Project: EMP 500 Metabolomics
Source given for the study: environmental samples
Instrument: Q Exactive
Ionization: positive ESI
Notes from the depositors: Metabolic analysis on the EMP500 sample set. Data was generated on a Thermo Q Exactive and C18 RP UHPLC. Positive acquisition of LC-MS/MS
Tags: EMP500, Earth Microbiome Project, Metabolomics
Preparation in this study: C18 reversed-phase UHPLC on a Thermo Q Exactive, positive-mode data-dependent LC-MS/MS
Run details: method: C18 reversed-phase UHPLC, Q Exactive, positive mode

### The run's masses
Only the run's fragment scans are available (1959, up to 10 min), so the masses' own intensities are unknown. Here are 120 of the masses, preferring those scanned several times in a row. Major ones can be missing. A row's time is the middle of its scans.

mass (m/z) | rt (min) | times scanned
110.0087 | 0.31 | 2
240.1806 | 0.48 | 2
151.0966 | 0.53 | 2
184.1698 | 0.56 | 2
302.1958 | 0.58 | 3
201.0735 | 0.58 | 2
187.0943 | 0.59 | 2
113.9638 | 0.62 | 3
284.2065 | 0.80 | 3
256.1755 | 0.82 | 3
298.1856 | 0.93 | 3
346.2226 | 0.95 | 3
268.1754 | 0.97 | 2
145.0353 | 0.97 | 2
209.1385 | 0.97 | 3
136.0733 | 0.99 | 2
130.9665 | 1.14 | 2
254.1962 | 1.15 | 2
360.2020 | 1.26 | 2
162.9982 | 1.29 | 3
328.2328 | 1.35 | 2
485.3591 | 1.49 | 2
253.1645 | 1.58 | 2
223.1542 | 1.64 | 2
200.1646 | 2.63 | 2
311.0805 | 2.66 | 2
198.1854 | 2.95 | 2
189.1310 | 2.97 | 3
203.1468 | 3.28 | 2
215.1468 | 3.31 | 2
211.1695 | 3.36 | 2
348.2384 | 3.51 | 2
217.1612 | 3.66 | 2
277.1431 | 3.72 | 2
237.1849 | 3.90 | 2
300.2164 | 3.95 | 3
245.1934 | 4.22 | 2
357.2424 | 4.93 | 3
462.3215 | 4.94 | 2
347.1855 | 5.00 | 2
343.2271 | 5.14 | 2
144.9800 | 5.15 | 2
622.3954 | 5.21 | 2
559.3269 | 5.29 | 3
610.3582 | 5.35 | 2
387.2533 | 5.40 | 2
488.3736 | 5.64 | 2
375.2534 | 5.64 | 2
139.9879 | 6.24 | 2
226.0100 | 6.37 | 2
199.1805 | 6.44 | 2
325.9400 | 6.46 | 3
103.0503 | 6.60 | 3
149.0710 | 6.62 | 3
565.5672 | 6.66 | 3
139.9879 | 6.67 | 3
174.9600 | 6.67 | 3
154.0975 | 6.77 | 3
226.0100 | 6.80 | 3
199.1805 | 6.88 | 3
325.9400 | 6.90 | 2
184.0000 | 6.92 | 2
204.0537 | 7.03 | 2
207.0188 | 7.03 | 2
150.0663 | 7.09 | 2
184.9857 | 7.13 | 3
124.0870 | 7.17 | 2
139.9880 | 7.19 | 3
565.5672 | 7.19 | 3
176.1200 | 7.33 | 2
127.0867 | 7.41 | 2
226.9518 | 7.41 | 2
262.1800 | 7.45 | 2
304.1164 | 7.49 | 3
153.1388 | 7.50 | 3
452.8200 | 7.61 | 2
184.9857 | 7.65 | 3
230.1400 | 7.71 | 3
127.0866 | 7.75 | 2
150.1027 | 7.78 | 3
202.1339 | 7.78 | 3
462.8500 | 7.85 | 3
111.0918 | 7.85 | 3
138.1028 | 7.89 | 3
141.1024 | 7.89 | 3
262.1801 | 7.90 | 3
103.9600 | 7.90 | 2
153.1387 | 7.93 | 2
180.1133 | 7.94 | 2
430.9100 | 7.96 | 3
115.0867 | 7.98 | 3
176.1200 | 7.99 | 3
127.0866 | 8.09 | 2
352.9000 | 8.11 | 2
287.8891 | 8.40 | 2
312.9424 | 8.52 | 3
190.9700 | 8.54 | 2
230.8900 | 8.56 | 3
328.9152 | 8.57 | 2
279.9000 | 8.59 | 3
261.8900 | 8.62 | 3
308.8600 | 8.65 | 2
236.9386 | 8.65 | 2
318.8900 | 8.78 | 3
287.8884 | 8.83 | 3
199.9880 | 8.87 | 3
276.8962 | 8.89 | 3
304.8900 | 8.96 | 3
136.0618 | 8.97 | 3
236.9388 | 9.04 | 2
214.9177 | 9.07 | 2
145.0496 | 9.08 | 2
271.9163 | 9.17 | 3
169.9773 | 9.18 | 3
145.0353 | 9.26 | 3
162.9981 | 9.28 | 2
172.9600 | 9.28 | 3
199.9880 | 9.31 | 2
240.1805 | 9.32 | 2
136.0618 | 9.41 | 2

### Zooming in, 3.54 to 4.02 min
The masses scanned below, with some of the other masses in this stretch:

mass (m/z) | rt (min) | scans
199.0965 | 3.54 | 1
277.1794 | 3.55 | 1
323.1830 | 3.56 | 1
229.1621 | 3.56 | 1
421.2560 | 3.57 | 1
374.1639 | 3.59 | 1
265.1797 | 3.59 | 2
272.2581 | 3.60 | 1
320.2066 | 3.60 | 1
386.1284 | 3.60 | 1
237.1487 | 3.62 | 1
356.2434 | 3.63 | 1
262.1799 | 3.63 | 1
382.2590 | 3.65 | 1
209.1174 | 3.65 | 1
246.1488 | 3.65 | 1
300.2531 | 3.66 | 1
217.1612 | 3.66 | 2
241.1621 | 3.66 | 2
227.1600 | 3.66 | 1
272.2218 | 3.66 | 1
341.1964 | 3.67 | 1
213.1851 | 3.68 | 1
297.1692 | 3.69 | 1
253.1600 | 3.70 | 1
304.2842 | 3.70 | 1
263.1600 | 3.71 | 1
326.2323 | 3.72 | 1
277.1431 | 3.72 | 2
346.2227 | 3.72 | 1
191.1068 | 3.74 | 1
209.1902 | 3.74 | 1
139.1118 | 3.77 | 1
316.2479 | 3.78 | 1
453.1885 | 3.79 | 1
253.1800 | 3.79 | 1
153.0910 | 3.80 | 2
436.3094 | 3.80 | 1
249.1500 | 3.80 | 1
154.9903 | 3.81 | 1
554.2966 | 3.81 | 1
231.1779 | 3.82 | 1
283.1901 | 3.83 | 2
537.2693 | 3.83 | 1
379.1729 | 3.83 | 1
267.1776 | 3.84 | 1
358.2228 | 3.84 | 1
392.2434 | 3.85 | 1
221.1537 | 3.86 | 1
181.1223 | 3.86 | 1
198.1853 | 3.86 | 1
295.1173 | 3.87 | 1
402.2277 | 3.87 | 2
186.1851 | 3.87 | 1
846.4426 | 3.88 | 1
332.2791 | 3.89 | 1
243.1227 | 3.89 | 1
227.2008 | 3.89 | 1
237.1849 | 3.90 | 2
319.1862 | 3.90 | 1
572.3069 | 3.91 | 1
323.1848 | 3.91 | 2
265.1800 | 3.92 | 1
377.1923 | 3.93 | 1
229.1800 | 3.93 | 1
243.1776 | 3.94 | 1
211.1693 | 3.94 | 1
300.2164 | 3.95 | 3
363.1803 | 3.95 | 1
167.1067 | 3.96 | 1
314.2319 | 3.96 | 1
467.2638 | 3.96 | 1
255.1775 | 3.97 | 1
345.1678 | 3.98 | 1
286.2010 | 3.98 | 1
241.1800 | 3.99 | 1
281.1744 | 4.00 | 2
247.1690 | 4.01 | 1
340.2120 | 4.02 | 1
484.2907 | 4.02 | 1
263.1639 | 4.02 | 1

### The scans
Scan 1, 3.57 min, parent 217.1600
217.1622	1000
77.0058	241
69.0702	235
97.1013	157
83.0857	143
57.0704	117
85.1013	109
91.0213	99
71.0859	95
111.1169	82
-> Ion C12H25OS+, likely [M+H]+ of C12H24OS; structure open. (p = 0.76).
Peak assignments: 217.1622 C12H25OS+ (precursor); 111.1169 C8H15+ (C4H10OS lost); 97.1013 C7H13+ (C5H12OS lost); 91.0213 C3H7OS+ (C9H18 lost); 85.1013 C6H13+ (C6H12OS lost); 83.0857 C6H11+ (C6H14OS lost); 77.0058 C2H5OS+ (C10H20 lost); 71.0859 C5H11+ (C7H14OS lost); 69.0702 C5H9+ (C7H16OS lost); 57.0704 C4H9+ (C8H16OS lost)

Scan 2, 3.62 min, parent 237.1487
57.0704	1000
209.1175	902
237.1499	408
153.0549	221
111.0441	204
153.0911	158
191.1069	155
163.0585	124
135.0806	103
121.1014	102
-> Composition C14H21O3+; not identified further. (p = 1.00).
Peak assignments: 237.1499 C14H21O3+ (precursor); 209.1175 C12H17O3+ (C2H4 lost); 191.1069 C12H15O2+ (C2H6O lost); 153.0911 C9H13O2+ (C5H8O lost); 153.0549 C8H9O3+ (C6H12 lost); 135.0806 C9H11O+ (C5H10O2 lost); 121.1014 C9H13+ (C5H8O3 lost); 111.0441 C6H7O2+ (C8H14O lost); 57.0704 C4H9+ (C10H12O3 lost)

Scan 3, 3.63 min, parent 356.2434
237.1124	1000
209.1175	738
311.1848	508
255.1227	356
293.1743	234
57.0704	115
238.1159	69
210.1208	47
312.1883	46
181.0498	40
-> Ion C19H34NO5+, likely [M+NH4]+ of C19H30O5; structure open. (p = 0.87).
Peak assignments: 311.1848 C17H27O5+ (C2H7N lost); 293.1743 C17H25O4+; 255.1227 C13H19O5+ (C6H15N lost); 209.1175 C12H17O3+ (C7H17NO2 lost); 181.0498 C9H9O4+; 57.0704 C4H9+

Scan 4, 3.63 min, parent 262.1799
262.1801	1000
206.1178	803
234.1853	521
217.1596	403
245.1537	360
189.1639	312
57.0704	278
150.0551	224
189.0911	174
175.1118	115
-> Composition C16H24NO2+; not identified further. (p = 1.00).
Peak assignments: 262.1801 C16H24NO2+ (precursor); 245.1537 C16H21O2+ (NH3 lost); 234.1853 C15H24NO+ (CO lost); 217.1596 C15H21O+ (CH3NO lost); 206.1178 C12H16NO2+ (C4H8 lost); 189.1639 C14H21+ (C2H3NO2 lost); 189.0911 C12H13O2+ (C4H11N lost); 175.1118 C12H15O+ (C4H9NO lost); 150.0551 C8H8NO2+ (C8H16 lost); 57.0704 C4H9+

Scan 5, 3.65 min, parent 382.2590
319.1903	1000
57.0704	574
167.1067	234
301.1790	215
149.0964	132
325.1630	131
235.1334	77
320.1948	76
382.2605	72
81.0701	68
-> Ion C21H36NO5+, likely [M+NH4]+ of C21H32O5; structure open. (p = 0.84).
Peak assignments: 382.2605 C21H36NO5+ (precursor); 319.1903 C19H27O4+; 301.1790 C19H25O3+; 235.1334 C14H19O3+ (C7H17NO2 lost); 167.1067 C10H15O2+; 149.0964 C10H13O+; 81.0701 C6H9+; 57.0704 C4H9+

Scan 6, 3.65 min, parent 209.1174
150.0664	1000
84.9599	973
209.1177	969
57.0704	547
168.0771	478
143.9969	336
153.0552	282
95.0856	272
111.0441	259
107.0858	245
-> Ion formula probably C12H17O3+. (p = 0.66).
Peak assignments: 209.1177 C12H17O3+ (precursor); 153.0552 C8H9O3+ (C4H8 lost); 111.0441 C6H7O2+ (C6H10O lost); 107.0858 C8H11+ (C4H6O3 lost); 95.0856 C7H11+ (C5H6O3 lost); 57.0704 C4H9+ (C8H8O3 lost)

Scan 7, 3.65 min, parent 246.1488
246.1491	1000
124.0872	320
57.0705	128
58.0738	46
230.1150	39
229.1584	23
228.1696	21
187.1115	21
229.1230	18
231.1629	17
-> Ion formula probably C15H20NO2+.

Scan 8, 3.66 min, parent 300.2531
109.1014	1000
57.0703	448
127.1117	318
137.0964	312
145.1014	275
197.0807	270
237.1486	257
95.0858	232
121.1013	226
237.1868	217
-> Ion C17H34NO3+, likely [M+NH4]+ of C17H30O3; structure open. (p = 0.83).
Peak assignments: 145.1014 C11H13+; 137.0964 C9H13O+; 127.1117 C8H15O+ (C9H19NO2 lost); 121.1013 C9H13+; 109.1014 C8H13+ (C9H21NO3 lost); 95.0858 C7H11+; 57.0703 C4H9+

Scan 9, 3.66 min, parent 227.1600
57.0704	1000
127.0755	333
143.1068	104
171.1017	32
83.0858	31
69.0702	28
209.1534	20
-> Low-mass fragments fit 57.0704 C4H9+.

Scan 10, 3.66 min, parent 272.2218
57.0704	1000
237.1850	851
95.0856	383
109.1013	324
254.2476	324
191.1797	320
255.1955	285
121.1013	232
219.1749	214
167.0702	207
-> Composition C15H30NO3+; not identified further. (p = 1.00).
Peak assignments: 255.1955 C15H27O3+ (NH3 lost); 237.1850 C15H25O2+ (H2O + NH3 lost); 219.1749 C15H23O+ (2 H2O + NH3 lost); 191.1797 C14H23+; 121.1013 C9H13+; 109.1013 C8H13+ (C7H17NO3 lost); 95.0856 C7H11+ (C8H19NO3 lost); 57.0704 C4H9+

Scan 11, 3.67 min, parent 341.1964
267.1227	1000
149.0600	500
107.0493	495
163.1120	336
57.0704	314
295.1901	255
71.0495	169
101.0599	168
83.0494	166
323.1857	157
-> Composition C18H29O6+; not identified further. (p = 1.00).
Peak assignments: 323.1857 C18H27O5+ (H2O lost); 295.1901 C17H27O4+ (CH2O2 lost); 267.1227 C14H19O5+ (C4H10O lost); 163.1120 C11H15O+ (C7H14O5 lost); 149.0600 C9H9O2+ (C9H20O4 lost); 107.0493 C7H7O+; 101.0599 C5H9O2+; 83.0494 C5H7O+; 71.0495 C4H7O+; 57.0704 C4H9+

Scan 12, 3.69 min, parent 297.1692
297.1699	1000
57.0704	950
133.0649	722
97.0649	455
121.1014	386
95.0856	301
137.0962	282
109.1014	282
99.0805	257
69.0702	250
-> Ion formula probably C16H25O5+. (p = 0.57).
Peak assignments: 297.1699 C16H25O5+ (precursor); 137.0962 C9H13O+ (C7H12O4 lost); 133.0649 C9H9O+ (C7H16O4 lost); 121.1014 C9H13+ (C7H12O5 lost); 109.1014 C8H13+ (C8H12O5 lost); 99.0805 C6H11O+ (C10H14O4 lost); 97.0649 C6H9O+; 95.0856 C7H11+; 69.0702 C5H9+; 57.0704 C4H9+

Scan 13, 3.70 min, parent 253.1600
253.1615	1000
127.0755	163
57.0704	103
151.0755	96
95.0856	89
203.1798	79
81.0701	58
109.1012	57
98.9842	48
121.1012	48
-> Low-mass fragments fit 121.1012 C9H13+, 109.1012 C8H13+, 95.0856 C7H11+, 81.0701 C6H9+, 57.0704 C4H9+.

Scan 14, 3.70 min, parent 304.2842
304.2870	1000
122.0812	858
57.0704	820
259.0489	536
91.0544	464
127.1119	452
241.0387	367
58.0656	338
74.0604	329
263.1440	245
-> Low-mass fragments fit 122.0812 C4H12NO3+, 91.0544 C7H7+, 74.0604 C3H8NO+, 58.0656 C3H8N+, 57.0704 C4H9+.

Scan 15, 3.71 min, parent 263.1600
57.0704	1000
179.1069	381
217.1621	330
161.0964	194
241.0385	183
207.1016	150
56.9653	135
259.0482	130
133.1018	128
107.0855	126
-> Low-mass fragments fit 133.1018 C10H13+, 107.0855 C8H11+, 57.0704 C4H9+.

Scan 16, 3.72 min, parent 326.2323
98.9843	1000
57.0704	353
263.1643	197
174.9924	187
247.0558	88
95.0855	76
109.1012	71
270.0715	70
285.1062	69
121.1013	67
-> Ion formula probably C18H32NO4+. Some main peaks are unassigned, so the spectrum may be mixed.

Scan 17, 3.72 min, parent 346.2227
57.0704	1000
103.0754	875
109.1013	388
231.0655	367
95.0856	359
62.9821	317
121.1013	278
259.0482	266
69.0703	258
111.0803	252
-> Ion C17H32NO6+, likely [M+NH4]+ of C17H28O6; structure open. A better scan would help confirm this. (p = 0.79).
Peak assignments: 121.1013 C9H13+; 111.0803 C7H11O+; 109.1013 C8H13+; 103.0754 C5H11O2+; 95.0856 C7H11+; 69.0703 C5H9+; 57.0704 C4H9+

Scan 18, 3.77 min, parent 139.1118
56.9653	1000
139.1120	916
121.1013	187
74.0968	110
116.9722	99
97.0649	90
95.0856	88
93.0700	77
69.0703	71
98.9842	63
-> Composition C9H15O+; not identified further.

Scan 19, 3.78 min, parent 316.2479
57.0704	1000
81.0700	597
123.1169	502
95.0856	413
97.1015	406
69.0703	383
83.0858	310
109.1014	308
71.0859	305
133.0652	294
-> Ion formula probably C17H34NO4+. (p = 0.65).
Peak assignments: 133.0652 C9H9O+; 123.1169 C9H15+ (C8H19NO4 lost); 109.1014 C8H13+; 97.1015 C7H13+; 95.0856 C7H11+; 83.0858 C6H11+; 81.0700 C6H9+; 71.0859 C5H11+; 69.0703 C5H9+; 57.0704 C4H9+

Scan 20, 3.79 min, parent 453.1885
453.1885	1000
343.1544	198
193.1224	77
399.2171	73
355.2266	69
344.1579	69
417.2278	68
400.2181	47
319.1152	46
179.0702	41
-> Ion C24H30NaO7+, likely [M+Na]+ of C24H30O7; structure open. (p = 0.81).
Peak assignments: 453.1885 C24H30NaO7+ (precursor); 343.1544 C20H23O5+ (C4H7NaO2 lost); 319.1152 C15H20NaO6+ (C9H10O lost); 193.1224 C12H17O2+; 179.0702 C10H11O3+

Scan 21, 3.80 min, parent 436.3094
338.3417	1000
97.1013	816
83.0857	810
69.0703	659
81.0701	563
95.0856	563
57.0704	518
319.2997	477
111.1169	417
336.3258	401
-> Formula candidates: C22H46NO5S+ 0.59. If C22H46NO5S+: fragment formulas: 338.3417 C22H44NO+, 336.3258 C22H42NO+, 111.1169 C8H15+, 97.1013 C7H13+, 95.0856 C7H11+, 83.0857 C6H11+, 81.0701 C6H9+, 69.0703 C5H9+, 57.0704 C4H9+.

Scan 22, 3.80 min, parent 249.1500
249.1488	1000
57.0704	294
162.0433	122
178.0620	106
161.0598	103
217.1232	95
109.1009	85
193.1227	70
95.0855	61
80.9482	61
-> Ion formula probably C15H21O3+. A better scan would help confirm this. (p = 0.84).
Peak assignments: 249.1488 C15H21O3+ (precursor); 217.1232 C14H17O2+ (CH4O lost); 193.1227 C12H17O2+ (C3H4O lost); 178.0620 C10H10O3+•; 161.0598 C10H9O2+ (C5H12O lost); 109.1009 C8H13+ (C7H8O3 lost); 95.0855 C7H11+ (C8H10O3 lost); 57.0704 C4H9+ (C11H12O3 lost)

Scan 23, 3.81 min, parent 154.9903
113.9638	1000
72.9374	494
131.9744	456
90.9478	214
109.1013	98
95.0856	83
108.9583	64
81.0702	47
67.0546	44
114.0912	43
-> Reads as inorganic or metal-containing ion. (p = 0.80)

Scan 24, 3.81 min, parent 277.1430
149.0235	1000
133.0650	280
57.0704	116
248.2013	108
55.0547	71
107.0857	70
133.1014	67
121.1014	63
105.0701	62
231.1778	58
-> Ion C16H21O4+, likely [M+H]+ of C16H20O4; structure open. (p = 0.83).
Peak assignments: 149.0235 C8H5O3+ (C8H16O lost); 133.1014 C10H13+ (C6H8O4 lost); 133.0650 C9H9O+ (C7H12O3 lost); 121.1014 C9H13+ (C7H8O4 lost); 107.0857 C8H11+ (C8H10O4 lost); 105.0701 C8H9+ (C8H12O4 lost); 57.0704 C4H9+; 55.0547 C4H7+

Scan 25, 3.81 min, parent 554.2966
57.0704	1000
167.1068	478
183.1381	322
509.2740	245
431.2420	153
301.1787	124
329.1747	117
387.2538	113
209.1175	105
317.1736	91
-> Ion formula probably C28H44NO10+. This ion alone may not settle the call. (p = 0.83).
Peak assignments: 509.2740 C27H41O9+ (CH3NO lost); 431.2420 C25H35O6+ (C3H9NO4 lost); 387.2538 C24H35O4+ (C4H9NO6 lost); 329.1747 C20H25O4+; 317.1736 C19H25O4+; 301.1787 C19H25O3+; 209.1175 C12H17O3+; 183.1381 C11H19O2+; 167.1068 C10H15O2+; 57.0704 C4H9+

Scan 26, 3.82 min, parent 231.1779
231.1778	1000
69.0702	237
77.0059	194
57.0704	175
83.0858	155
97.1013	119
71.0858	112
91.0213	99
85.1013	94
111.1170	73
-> Ion C13H27OS+, likely [M+H]+ of C13H26OS; structure open. (p = 0.76).
Structure candidates for C13H26OS [M+H]+, most likely first: 1-sulfinyltridecane, CCCCCCCCCCCCC=S=O 0.11; not listed 0.89
Peak assignments: 231.1778 C13H27OS+ (precursor); 111.1170 C8H15+ (C5H12OS lost); 97.1013 C7H13+ (C6H14OS lost); 91.0213 C3H7OS+ (C10H20 lost); 85.1013 C6H13+ (C7H14OS lost); 83.0858 C6H11+ (C7H16OS lost); 77.0059 C2H5OS+ (C11H22 lost); 71.0858 C5H11+ (C8H16OS lost); 69.0702 C5H9+ (C8H18OS lost); 57.0704 C4H9+ (C9H18OS lost)

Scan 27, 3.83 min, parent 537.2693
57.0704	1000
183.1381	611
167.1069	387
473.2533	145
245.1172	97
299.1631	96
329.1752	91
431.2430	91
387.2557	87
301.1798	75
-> Ion C28H41O10+, likely [M+H]+ of C28H40O10; structure open. (p = 0.84).
Peak assignments: 473.2533 C27H37O7+ (CH2O2 + H2O lost); 431.2430 C25H35O6+ (C3H6O4 lost); 329.1752 C20H25O4+; 301.1798 C19H25O3+; 299.1631 C19H23O3+; 245.1172 C15H17O3+; 183.1381 C11H19O2+; 167.1069 C10H15O2+; 57.0704 C4H9+

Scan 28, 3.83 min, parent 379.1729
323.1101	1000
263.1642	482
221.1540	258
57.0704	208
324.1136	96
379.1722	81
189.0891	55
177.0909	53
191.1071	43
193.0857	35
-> Ion formula probably C18H28NaO7+. This ion alone may not settle the call. (p = 0.56).
Peak assignments: 379.1722 C18H28NaO7+ (precursor); 323.1101 C14H20NaO7+ (C4H8 lost); 263.1642 C16H23O3+ (C2H5NaO4 lost); 221.1540 C14H21O2+ (C4H7NaO5 lost); 191.1071 C12H15O2+ (C6H13NaO5 lost); 189.0891 C10H14NaO2+ (C8H14O5 lost); 177.0909 C11H13O2+; 57.0704 C4H9+

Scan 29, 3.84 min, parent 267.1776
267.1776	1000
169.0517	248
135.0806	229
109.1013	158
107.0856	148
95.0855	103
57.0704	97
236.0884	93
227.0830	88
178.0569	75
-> Ion formula probably C16H27OS+. A better scan would help confirm this. (p = 0.81).
Peak assignments: 267.1776 C16H27OS+ (precursor); 135.0806 C9H11O+ (C7H16S lost); 109.1013 C8H13+ (C8H14OS lost); 107.0856 C8H11+ (C8H16OS lost); 95.0855 C7H11+ (C9H16OS lost); 57.0704 C4H9+

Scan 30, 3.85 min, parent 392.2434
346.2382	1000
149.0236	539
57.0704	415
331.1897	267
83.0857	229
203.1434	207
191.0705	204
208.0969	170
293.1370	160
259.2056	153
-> Composition C22H34NO5+; not identified further. (p = 1.00).
Peak assignments: 346.2382 C21H32NO3+ (CH2O2 lost); 331.1897 C20H27O4+ (C2H7NO lost); 259.2056 C18H27O+ (C4H7NO4 lost); 208.0969 C11H14NO3+ (C11H20O2 lost); 203.1434 C14H19O+ (C8H15NO4 lost); 191.0705 C11H11O3+; 149.0236 C8H5O3+; 83.0857 C6H11+; 57.0704 C4H9+

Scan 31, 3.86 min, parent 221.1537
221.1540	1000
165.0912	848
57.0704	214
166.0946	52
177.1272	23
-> Ion C14H21O2+, likely [M+H]+ of C14H20O2; structure open. (p = 0.93).
Structure candidates for C14H20O2 [M+H]+, most likely first: 2,6-Di-tert-butyl-1,4-benzoquinone, CC(C)(C)C1=CC(=O)C=C(C(C)(C)C)C1=O 0.16; 1-(3-tert-butyl-4-hydroxy-5-methylphenyl)propan-2-one, CC(=O)Cc1cc(C)c(O)c(C(C)(C)C)c1 0.07; CC(C)(C)C1=CC(=O)C(C(C)(C)C)=CC1=O 0.04; 2,2,5,7,8-Pentamethyl-6-chromanol, Cc1c(C)c2c(c(C)c1O)CCC(C)(C)O2 0.04; not listed 0.69
Peak assignments: 221.1540 C14H21O2+ (precursor); 165.0912 C10H13O2+ (C4H8 lost); 57.0704 C4H9+ (C10H12O2 lost)

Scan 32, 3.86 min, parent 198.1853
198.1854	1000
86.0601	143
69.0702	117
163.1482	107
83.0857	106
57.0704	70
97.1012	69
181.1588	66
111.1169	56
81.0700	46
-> Ion C12H24NO+, likely [M+H]+ of C12H23NO; structure open. (p = 0.83).
Peak assignments: 198.1854 C12H24NO+ (precursor); 181.1588 C12H21O+ (NH3 lost); 163.1482 C12H19+ (H2O + NH3 lost); 111.1169 C8H15+ (C4H9NO lost); 97.1012 C7H13+ (C5H11NO lost); 86.0601 C4H8NO+ (C8H16 lost); 83.0857 C6H11+ (C6H13NO lost); 81.0700 C6H9+ (C6H15NO lost); 69.0702 C5H9+ (C7H15NO lost); 57.0704 C4H9+ (C8H15NO lost)

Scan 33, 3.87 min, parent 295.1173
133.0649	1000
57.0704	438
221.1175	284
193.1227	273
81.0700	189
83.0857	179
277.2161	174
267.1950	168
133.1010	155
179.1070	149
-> Ion formula probably C15H19O6+. (p = 0.76).
Peak assignments: 221.1175 C13H17O3+ (C2H2O3 lost); 193.1227 C12H17O2+ (C3H2O4 lost); 179.1070 C11H15O2+ (C4H4O4 lost); 133.1010 C10H13+ (C5H6O6 lost); 133.0649 C9H9O+ (C6H10O5 lost); 83.0857 C6H11+; 81.0700 C6H9+; 57.0704 C4H9+

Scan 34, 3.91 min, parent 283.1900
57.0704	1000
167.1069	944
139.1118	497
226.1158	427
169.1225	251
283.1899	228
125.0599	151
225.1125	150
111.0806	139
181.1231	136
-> Ion C16H27O4+, likely [M+H]+ of C16H26O4; structure open. (p = 0.90).
Peak assignments: 283.1899 C16H27O4+ (precursor); 225.1125 C12H17O4+ (C4H10 lost); 181.1231 C11H17O2+ (C5H10O2 lost); 169.1225 C10H17O2+ (C6H10O2 lost); 167.1069 C10H15O2+ (C6H12O2 lost); 139.1118 C9H15O+ (C7H12O3 lost); 125.0599 C7H9O2+ (C9H18O2 lost); 111.0806 C7H11O+ (C9H16O3 lost); 57.0704 C4H9+

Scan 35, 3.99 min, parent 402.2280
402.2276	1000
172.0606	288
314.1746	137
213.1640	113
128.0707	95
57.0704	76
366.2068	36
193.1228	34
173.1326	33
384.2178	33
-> Ion C23H32NO5+, likely [M+H]+ of C23H31NO5; structure open. (p = 0.94).
Peak assignments: 402.2276 C23H32NO5+ (precursor); 384.2178 C23H30NO4+ (H2O lost); 366.2068 C23H28NO3+ (2 H2O lost); 314.1746 C19H24NO3+ (C4H8O2 lost); 213.1640 C16H21+ (C7H11NO5 lost); 193.1228 C12H17O2+; 173.1326 C13H17+; 172.0606 C7H10NO4+; 128.0707 C6H10NO2+; 57.0704 C4H9+

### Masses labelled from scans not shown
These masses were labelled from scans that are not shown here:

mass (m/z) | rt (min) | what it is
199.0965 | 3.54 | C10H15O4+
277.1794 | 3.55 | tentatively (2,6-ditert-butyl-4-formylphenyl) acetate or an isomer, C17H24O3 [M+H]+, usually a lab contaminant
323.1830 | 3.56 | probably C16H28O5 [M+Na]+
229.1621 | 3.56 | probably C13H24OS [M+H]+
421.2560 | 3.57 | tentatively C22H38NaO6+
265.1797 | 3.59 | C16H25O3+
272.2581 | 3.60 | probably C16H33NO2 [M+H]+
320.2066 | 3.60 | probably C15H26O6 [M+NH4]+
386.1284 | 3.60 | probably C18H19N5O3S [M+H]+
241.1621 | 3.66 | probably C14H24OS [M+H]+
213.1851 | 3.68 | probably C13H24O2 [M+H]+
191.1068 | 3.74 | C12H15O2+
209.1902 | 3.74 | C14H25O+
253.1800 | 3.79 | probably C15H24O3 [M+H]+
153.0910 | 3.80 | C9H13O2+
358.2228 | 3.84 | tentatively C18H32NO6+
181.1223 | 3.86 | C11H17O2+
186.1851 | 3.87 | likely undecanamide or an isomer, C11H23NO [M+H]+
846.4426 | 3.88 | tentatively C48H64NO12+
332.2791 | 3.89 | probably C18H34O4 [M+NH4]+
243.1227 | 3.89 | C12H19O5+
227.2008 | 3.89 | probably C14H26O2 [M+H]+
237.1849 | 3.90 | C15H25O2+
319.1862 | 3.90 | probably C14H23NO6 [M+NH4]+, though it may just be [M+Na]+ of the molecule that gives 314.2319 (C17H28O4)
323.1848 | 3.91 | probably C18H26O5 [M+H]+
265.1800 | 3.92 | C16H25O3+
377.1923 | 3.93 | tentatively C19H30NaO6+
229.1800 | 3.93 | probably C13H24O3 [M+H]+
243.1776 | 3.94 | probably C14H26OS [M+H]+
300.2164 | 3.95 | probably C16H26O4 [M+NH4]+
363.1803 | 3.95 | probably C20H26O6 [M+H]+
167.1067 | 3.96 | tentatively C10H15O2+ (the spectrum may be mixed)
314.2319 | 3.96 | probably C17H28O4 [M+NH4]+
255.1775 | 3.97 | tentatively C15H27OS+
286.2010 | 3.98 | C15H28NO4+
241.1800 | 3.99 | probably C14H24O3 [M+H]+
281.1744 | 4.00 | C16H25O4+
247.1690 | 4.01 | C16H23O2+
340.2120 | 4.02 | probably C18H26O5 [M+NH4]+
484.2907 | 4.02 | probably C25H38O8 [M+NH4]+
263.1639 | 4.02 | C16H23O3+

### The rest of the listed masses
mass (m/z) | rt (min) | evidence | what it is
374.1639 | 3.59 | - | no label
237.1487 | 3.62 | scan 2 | C14H21O3+
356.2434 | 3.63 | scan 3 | probably C19H30O5 [M+NH4]+
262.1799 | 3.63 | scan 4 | C16H24NO2+
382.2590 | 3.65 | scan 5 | probably C21H32O5 [M+NH4]+
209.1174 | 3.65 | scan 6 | tentatively C12H17O3+
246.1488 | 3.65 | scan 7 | tentatively C15H20NO2+
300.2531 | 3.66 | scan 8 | probably C17H30O3 [M+NH4]+
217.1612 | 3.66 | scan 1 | probably C12H24OS [M+H]+
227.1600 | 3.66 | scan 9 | no label
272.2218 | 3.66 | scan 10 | C15H30NO3+
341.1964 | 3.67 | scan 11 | C18H29O6+
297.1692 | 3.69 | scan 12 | tentatively C16H25O5+
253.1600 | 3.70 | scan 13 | no label
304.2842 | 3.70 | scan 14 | no label
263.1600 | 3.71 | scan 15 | no label
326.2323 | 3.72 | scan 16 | tentatively C18H32NO4+ (the spectrum may be mixed)
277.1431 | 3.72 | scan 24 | probably C16H20O4 [M+H]+
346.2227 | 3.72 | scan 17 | probably C17H28O6 [M+NH4]+
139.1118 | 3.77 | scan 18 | probably C9H15O+
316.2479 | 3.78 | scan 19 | tentatively C17H34NO4+
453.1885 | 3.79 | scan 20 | probably C24H30O7 [M+Na]+
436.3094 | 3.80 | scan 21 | no label
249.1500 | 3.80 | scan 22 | tentatively C15H21O3+
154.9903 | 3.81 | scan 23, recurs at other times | probably an inorganic or metal-containing ion (perhaps background, or a peak's tail)
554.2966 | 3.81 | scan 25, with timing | probably [M+NH4]+ of the molecule that gives 537.2693 (C28H40O10)
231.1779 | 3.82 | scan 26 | probably C13H26OS [M+H]+
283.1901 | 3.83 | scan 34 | probably C16H26O4 [M+H]+
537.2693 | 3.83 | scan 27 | probably C28H40O10 [M+H]+
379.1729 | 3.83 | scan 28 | tentatively C18H28NaO7+
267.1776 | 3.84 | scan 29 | tentatively C16H27OS+
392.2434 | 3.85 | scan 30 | C22H34NO5+
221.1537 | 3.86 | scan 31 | probably C14H20O2 [M+H]+
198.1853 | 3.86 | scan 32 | probably C12H23NO [M+H]+
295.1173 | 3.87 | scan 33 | tentatively C15H19O6+
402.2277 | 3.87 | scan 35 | probably C23H31NO5 [M+H]+
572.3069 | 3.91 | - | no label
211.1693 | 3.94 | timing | probably [M+H-H2O]+ of the molecule that gives 229.1800 (C13H24O3)
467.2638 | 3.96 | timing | probably [M+H]+ of the molecule that gives 484.2907 (C25H38O8)
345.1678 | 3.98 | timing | probably [M+Na]+ of the molecule that gives 323.1848 (C18H26O5)

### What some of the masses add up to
- At 3.83 min, 2 masses probably come from one molecule, C28H40O10: 537.2693 [M+H]+ and 554.2966 [M+NH4]+.
- At 3.91 min, 2 masses probably come from one molecule, C18H26O5: 323.1848 [M+H]+ and 345.1678 [M+Na]+.
- At 3.93 min, 2 masses probably come from one molecule, C13H24O3: 229.1800 [M+H]+ and 211.1693 [M+H-H2O]+.
- At 4.02 min, 2 masses probably come from one molecule, C25H38O8: 484.2907 [M+NH4]+ and 467.2638 [M+H]+.